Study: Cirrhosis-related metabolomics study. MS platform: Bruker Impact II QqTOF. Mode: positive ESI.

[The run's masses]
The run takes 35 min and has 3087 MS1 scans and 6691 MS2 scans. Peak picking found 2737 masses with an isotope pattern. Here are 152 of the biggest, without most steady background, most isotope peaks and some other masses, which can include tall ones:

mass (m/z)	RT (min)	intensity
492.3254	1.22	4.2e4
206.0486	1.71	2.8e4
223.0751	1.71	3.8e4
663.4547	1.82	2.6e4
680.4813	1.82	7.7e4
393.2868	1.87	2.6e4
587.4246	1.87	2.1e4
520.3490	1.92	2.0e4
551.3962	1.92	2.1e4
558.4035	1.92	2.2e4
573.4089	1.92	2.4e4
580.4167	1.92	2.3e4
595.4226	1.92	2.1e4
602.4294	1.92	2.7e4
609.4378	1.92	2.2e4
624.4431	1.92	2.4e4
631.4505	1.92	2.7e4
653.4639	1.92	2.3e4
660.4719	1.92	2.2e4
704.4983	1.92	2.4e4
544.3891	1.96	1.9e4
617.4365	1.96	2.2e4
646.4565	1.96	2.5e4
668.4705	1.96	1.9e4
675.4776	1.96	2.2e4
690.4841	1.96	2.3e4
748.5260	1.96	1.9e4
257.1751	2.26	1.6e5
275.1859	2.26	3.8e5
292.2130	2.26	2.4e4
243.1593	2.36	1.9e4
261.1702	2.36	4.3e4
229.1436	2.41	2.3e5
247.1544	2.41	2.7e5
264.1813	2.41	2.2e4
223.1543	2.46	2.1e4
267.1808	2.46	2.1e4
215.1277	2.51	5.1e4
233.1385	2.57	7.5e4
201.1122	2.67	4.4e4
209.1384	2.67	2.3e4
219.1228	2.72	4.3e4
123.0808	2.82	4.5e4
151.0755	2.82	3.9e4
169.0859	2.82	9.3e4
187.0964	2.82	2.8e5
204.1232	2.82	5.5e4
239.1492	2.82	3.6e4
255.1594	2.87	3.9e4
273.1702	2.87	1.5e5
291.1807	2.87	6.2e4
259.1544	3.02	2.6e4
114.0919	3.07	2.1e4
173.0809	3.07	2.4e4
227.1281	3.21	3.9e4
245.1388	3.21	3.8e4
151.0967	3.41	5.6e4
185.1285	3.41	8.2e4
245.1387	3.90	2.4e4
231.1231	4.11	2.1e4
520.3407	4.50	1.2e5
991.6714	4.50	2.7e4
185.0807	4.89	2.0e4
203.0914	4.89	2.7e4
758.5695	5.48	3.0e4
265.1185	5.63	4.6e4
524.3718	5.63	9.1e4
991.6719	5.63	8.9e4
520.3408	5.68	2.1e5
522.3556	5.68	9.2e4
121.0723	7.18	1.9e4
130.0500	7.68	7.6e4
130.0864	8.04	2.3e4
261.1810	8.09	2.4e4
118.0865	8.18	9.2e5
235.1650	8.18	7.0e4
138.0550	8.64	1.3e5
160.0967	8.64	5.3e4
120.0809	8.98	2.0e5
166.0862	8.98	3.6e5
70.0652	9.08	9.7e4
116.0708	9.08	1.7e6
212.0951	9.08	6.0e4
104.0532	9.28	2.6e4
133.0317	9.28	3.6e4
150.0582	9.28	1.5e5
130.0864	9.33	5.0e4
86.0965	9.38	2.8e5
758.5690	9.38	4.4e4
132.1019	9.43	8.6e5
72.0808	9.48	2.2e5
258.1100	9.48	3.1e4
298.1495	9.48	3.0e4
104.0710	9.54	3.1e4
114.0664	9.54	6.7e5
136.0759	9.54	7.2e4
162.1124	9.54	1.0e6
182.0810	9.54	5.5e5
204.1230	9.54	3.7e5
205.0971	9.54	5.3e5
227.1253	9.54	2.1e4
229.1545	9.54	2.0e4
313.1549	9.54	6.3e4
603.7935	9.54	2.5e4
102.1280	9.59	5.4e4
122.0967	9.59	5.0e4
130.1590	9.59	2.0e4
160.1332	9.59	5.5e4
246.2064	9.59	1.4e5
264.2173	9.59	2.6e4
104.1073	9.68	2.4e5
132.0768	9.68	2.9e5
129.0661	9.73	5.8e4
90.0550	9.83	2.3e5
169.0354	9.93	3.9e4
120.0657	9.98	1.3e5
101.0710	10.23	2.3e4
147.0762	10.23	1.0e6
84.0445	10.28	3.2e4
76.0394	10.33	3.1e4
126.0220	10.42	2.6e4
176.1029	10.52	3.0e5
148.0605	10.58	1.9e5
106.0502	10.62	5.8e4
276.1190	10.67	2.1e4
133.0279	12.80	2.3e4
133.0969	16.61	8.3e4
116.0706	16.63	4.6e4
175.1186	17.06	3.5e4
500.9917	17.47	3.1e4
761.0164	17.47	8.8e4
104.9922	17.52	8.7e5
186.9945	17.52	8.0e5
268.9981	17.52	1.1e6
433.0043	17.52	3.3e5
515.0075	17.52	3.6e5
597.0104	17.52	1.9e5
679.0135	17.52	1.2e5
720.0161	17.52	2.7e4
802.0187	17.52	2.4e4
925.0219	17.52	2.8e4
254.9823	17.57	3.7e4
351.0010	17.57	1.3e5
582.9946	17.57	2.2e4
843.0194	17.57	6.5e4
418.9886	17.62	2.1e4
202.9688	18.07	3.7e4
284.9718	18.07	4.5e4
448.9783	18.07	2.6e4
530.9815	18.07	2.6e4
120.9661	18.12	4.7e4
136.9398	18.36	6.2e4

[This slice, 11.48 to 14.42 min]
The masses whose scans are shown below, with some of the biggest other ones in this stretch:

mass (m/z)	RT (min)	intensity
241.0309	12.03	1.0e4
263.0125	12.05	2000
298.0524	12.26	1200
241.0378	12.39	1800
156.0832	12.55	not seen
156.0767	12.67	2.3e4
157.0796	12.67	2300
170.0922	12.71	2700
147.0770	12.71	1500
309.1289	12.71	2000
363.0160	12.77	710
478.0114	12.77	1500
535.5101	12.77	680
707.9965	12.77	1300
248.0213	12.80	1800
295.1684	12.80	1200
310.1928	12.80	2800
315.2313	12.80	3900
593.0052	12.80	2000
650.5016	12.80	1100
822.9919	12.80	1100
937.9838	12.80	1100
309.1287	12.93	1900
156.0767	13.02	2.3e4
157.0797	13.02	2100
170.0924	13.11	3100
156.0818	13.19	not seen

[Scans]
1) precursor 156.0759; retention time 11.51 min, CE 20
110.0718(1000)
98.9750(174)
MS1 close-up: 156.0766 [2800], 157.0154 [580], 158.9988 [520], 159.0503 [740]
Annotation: [M+H]+ of C6H9N3O2: histidine, NC(Cc1c[nH]cn1)C(=O)O, or an isomer much like it. Class: Carboxylic acids and derivatives.
Possible structures for C6H9N3O2 [M+H]+ (probability): 0.47 histidine, NC(Cc1c[nH]cn1)C(=O)O | 0.53 other
Assigned peaks: 110.0718 C5H8N3+

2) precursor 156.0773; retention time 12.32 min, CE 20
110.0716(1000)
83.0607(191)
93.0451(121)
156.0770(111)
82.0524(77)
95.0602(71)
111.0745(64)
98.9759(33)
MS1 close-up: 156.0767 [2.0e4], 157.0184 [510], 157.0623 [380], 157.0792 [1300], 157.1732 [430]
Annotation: Neutral formula C6H9N3O2 ([M+H]+); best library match histidine, SMILES NC(Cc1cnc[nH]1)C(=O)O. Stereochemistry is not determined.
Assigned peaks: 83.0607 C4H7N2+ | 93.0451 C5H5N2+ | 95.0602 C5H7N2+ | 110.0716 C5H8N3+ histidine immonium | 156.0770 C6H10N3O2+ (precursor)

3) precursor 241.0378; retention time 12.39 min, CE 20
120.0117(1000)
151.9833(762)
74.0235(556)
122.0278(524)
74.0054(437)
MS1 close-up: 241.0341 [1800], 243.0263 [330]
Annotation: Formula C6H7F3N4OS ([M+H]+), rings plus double bonds: 4. No structure assigned.
Assigned peaks: 74.0054 C2H4NS+

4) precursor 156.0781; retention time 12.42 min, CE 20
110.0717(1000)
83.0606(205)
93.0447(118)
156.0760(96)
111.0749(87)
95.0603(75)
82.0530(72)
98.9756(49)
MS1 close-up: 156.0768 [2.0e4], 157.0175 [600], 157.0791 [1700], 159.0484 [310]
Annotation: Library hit: histidine; C6H9N3O2; [M+H]+; NC(Cc1cnc[nH]1)C(=O)O. Compound class: Organic acids and derivatives / Carboxylic acids and derivatives.
Assigned peaks: 83.0606 C4H7N2+ | 93.0447 C5H5N2+ | 95.0603 C5H7N2+ | 110.0717 C5H8N3+ histidine immonium | 156.0760 C6H10N3O2+ (precursor)

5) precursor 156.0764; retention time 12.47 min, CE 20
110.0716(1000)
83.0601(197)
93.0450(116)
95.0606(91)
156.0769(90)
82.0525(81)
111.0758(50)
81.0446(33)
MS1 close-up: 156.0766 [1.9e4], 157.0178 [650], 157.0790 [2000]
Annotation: C6H9N3O2, seen as [M+H]+. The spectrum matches histidine, NC(Cc1cnc[nH]1)C(=O)O (MSI level 2).
Assigned peaks: 81.0446 C4H5N2+ | 83.0601 C4H7N2+ | 93.0450 C5H5N2+ | 95.0606 C5H7N2+ | 110.0716 C5H8N3+ histidine immonium | 156.0769 C6H10N3O2+ (precursor)

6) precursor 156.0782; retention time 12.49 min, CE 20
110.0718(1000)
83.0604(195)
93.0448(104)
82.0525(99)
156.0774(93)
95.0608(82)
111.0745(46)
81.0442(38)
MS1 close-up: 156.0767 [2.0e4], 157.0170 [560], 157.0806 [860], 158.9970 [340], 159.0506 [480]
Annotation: Neutral formula C6H9N3O2 ([M+H]+); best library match histidine, SMILES NC(Cc1cnc[nH]1)C(=O)O.
Assigned peaks: 81.0442 C4H5N2+ | 83.0604 C4H7N2+ | 93.0448 C5H5N2+ | 95.0608 C5H7N2+ | 110.0718 C5H8N3+ histidine immonium | 156.0774 C6H10N3O2+ (precursor)

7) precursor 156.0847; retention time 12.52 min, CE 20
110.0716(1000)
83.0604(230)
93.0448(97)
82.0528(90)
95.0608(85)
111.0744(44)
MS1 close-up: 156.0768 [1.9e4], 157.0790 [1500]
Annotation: Not annotated.

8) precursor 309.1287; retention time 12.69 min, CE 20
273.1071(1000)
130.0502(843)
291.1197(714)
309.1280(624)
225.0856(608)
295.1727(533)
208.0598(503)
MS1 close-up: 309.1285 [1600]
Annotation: Ion C11H21N2O8+, likely [M+H]+ of C11H20N2O8; structure open.
Possible structures for C11H20N2O8 [M+H]+ (probability): 0.06 NC(=O)CCC(N)C(=O)OC(C=O)C(O)C(O)C(O)CO | 0.04 NC(CCC(=O)NC(C=O)C(O)C(O)C(O)CO)C(=O)O | 0.90 other
Assigned peaks: 130.0502 C5H8NO3+ | 208.0598 C10H10NO4+ | 273.1071 C11H17N2O6+ | 291.1197 C11H19N2O7+ | 309.1280 C11H21N2O8+ (precursor)

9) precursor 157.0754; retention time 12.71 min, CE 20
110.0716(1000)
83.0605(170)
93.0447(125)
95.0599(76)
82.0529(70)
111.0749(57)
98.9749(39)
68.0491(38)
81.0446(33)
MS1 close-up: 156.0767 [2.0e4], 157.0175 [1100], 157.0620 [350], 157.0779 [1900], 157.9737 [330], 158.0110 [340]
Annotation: Small ions: 93.0447 C5H5N2+, 83.0605 C4H7N2+.

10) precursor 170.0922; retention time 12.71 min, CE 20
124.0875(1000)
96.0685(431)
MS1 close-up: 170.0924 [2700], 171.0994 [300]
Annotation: Ion C7H12N3O2+, likely [M+H]+ of C7H11N3O2; structure open. Class: Carboxylic acids and derivatives.
Possible structures for C7H11N3O2 [M+H]+ (probability): 0.28 1-Methyl-L-histidine, Cn1cnc(CC(N)C(=O)O)c1 | 0.20 3-methylhistidine, Cn1cncc1CC(N)C(=O)O | 0.52 other
Assigned peaks: 124.0875 C6H10N3+

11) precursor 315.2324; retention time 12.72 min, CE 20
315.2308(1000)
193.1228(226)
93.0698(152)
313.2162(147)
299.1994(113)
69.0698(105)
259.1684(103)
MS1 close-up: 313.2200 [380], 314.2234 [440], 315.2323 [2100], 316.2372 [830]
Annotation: Ion C21H31O2+, likely [M+H]+ of C21H30O2; structure open.
Assigned peaks: 69.0698 C5H9+ | 93.0698 C7H9+ | 193.1228 C12H17O2+ | 259.1684 C17H23O2+ | 299.1994 C20H27O2+ | 315.2308 C21H31O2+ (precursor)

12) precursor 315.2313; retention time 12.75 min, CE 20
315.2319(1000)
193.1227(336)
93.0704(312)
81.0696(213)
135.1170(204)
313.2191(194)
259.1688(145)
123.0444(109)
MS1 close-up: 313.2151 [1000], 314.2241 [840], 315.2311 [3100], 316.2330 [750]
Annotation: Ion C21H31O2+, likely [M+H]+ of C21H30O2; structure open.
Possible structures for C21H30O2 [M+H]+ (probability): 0.22 delta-8-tetrahydrocannabinol, CCCCCc1cc(O)c2c(c1)OC(C)(C)C1CC=C(C)CC21 | 0.11 Cannabidiol, C=C(C)C1CCC(C)=CC1c1c(O)cc(CCCCC)cc1O | 0.03 CCCCCc1cc(O)c2c(c1)OC(C)(C)C1CCC=C(C)C21 | 0.03 CCCCCc1cc(O)c2c(c1)OC1(C)CC=C(C(C)C)C2C1 | 0.61 other
Assigned peaks: 81.0696 C6H9+ | 93.0704 C7H9+ | 123.0444 C7H7O2+ | 135.1170 C10H15+ | 193.1227 C12H17O2+ | 259.1688 C17H23O2+ | 315.2319 C21H31O2+ (precursor)

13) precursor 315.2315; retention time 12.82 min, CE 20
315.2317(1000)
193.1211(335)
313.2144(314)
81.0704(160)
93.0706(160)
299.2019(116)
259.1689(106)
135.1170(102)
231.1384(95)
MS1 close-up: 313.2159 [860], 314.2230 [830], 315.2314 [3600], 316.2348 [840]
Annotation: Ion C21H31O2+, likely [M+H]+ of C21H30O2; structure open.
Assigned peaks: 81.0704 C6H9+ | 93.0706 C7H9+ | 135.1170 C10H15+ | 231.1384 C15H19O2+ | 259.1689 C17H23O2+ | 299.2019 C20H27O2+ | 315.2317 C21H31O2+ (precursor)

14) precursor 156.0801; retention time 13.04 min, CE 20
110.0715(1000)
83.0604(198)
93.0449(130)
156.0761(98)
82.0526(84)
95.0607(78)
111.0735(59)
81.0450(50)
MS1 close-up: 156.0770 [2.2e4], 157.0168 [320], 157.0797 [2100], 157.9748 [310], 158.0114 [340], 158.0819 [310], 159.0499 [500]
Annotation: Unassigned.

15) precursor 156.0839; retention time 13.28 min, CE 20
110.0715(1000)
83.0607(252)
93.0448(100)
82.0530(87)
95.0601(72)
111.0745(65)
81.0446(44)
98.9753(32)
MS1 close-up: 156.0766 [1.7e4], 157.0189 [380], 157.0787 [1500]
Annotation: Not annotated.

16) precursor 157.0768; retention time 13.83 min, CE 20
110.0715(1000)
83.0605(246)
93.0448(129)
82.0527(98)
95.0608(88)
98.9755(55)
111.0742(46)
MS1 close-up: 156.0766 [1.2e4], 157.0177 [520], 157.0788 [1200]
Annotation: Unassigned.

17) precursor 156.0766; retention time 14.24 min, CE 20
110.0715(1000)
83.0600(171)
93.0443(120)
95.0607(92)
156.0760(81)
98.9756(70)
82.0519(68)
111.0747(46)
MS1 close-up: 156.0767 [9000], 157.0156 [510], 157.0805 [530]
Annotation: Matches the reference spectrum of histidine. Formula C6H9N3O2, ion [M+H]+, structure NC(Cc1cnc[nH]1)C(=O)O. Compound class: Organic acids and derivatives > Carboxylic acids and derivatives.
Assigned peaks: 83.0600 C4H7N2+ | 93.0443 C5H5N2+ | 95.0607 C5H7N2+ | 110.0715 C5H8N3+ histidine immonium | 156.0760 C6H10N3O2+ (precursor)

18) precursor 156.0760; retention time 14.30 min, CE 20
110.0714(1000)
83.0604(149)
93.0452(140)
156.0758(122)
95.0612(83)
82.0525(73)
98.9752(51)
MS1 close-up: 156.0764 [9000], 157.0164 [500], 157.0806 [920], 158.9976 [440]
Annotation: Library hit: histidine; C6H9N3O2; [M+H]+; NC(Cc1cnc[nH]1)C(=O)O. Class: Organic acids and derivatives > Carboxylic acids and derivatives.
Assigned peaks: 83.0604 C4H7N2+ | 93.0452 C5H5N2+ | 95.0612 C5H7N2+ | 110.0714 C5H8N3+ histidine immonium | 156.0758 C6H10N3O2+ (precursor)

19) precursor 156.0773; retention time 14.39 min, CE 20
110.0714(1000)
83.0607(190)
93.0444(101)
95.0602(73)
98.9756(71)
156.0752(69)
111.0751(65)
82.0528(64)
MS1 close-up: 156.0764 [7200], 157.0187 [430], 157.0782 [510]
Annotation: Neutral formula C6H9N3O2 ([M+H]+); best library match histidine, SMILES NC(Cc1cnc[nH]1)C(=O)O. Compound class: Organic acids and derivatives > Carboxylic acids and derivatives.
Assigned peaks: 83.0607 C4H7N2+ | 93.0444 C5H5N2+ | 95.0602 C5H7N2+ | 110.0714 C5H8N3+ histidine immonium

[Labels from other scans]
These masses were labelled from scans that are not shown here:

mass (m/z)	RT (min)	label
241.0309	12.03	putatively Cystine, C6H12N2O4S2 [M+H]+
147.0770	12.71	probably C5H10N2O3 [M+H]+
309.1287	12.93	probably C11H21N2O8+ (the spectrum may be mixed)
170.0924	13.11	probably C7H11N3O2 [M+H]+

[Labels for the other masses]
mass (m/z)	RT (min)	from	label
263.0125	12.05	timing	probably [M+Na]+ of the molecule that gives 241.0309 (putatively Cystine)
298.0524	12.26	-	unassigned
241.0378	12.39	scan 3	probably C6H7F3N4OS [M+H]+
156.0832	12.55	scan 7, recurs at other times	unassigned (perhaps background, or a peak's tail)
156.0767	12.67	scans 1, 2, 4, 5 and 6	histidine or an isomer, C6H9N3O2 [M+H]+
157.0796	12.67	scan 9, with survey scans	probably an isotope peak of 156.0767
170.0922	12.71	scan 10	probably C7H11N3O2 [M+H]+
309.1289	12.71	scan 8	probably C11H20N2O8 [M+H]+
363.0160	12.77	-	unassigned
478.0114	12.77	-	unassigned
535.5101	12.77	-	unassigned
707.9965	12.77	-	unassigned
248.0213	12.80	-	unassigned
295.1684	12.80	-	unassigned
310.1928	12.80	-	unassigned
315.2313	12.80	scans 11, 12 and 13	probably C21H30O2 [M+H]+
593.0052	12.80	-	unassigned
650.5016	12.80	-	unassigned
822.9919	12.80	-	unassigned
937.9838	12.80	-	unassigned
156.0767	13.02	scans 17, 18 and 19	putatively histidine, C6H9N3O2 [M+H]+
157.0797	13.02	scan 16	unassigned
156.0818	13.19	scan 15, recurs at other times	unassigned (perhaps background, or a peak's tail)

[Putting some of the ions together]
- At 12.03 min, 2 masses probably come from one molecule, putatively Cystine (C6H12N2O4S2): 241.0309 [M+H]+ and 263.0125 [M+Na]+.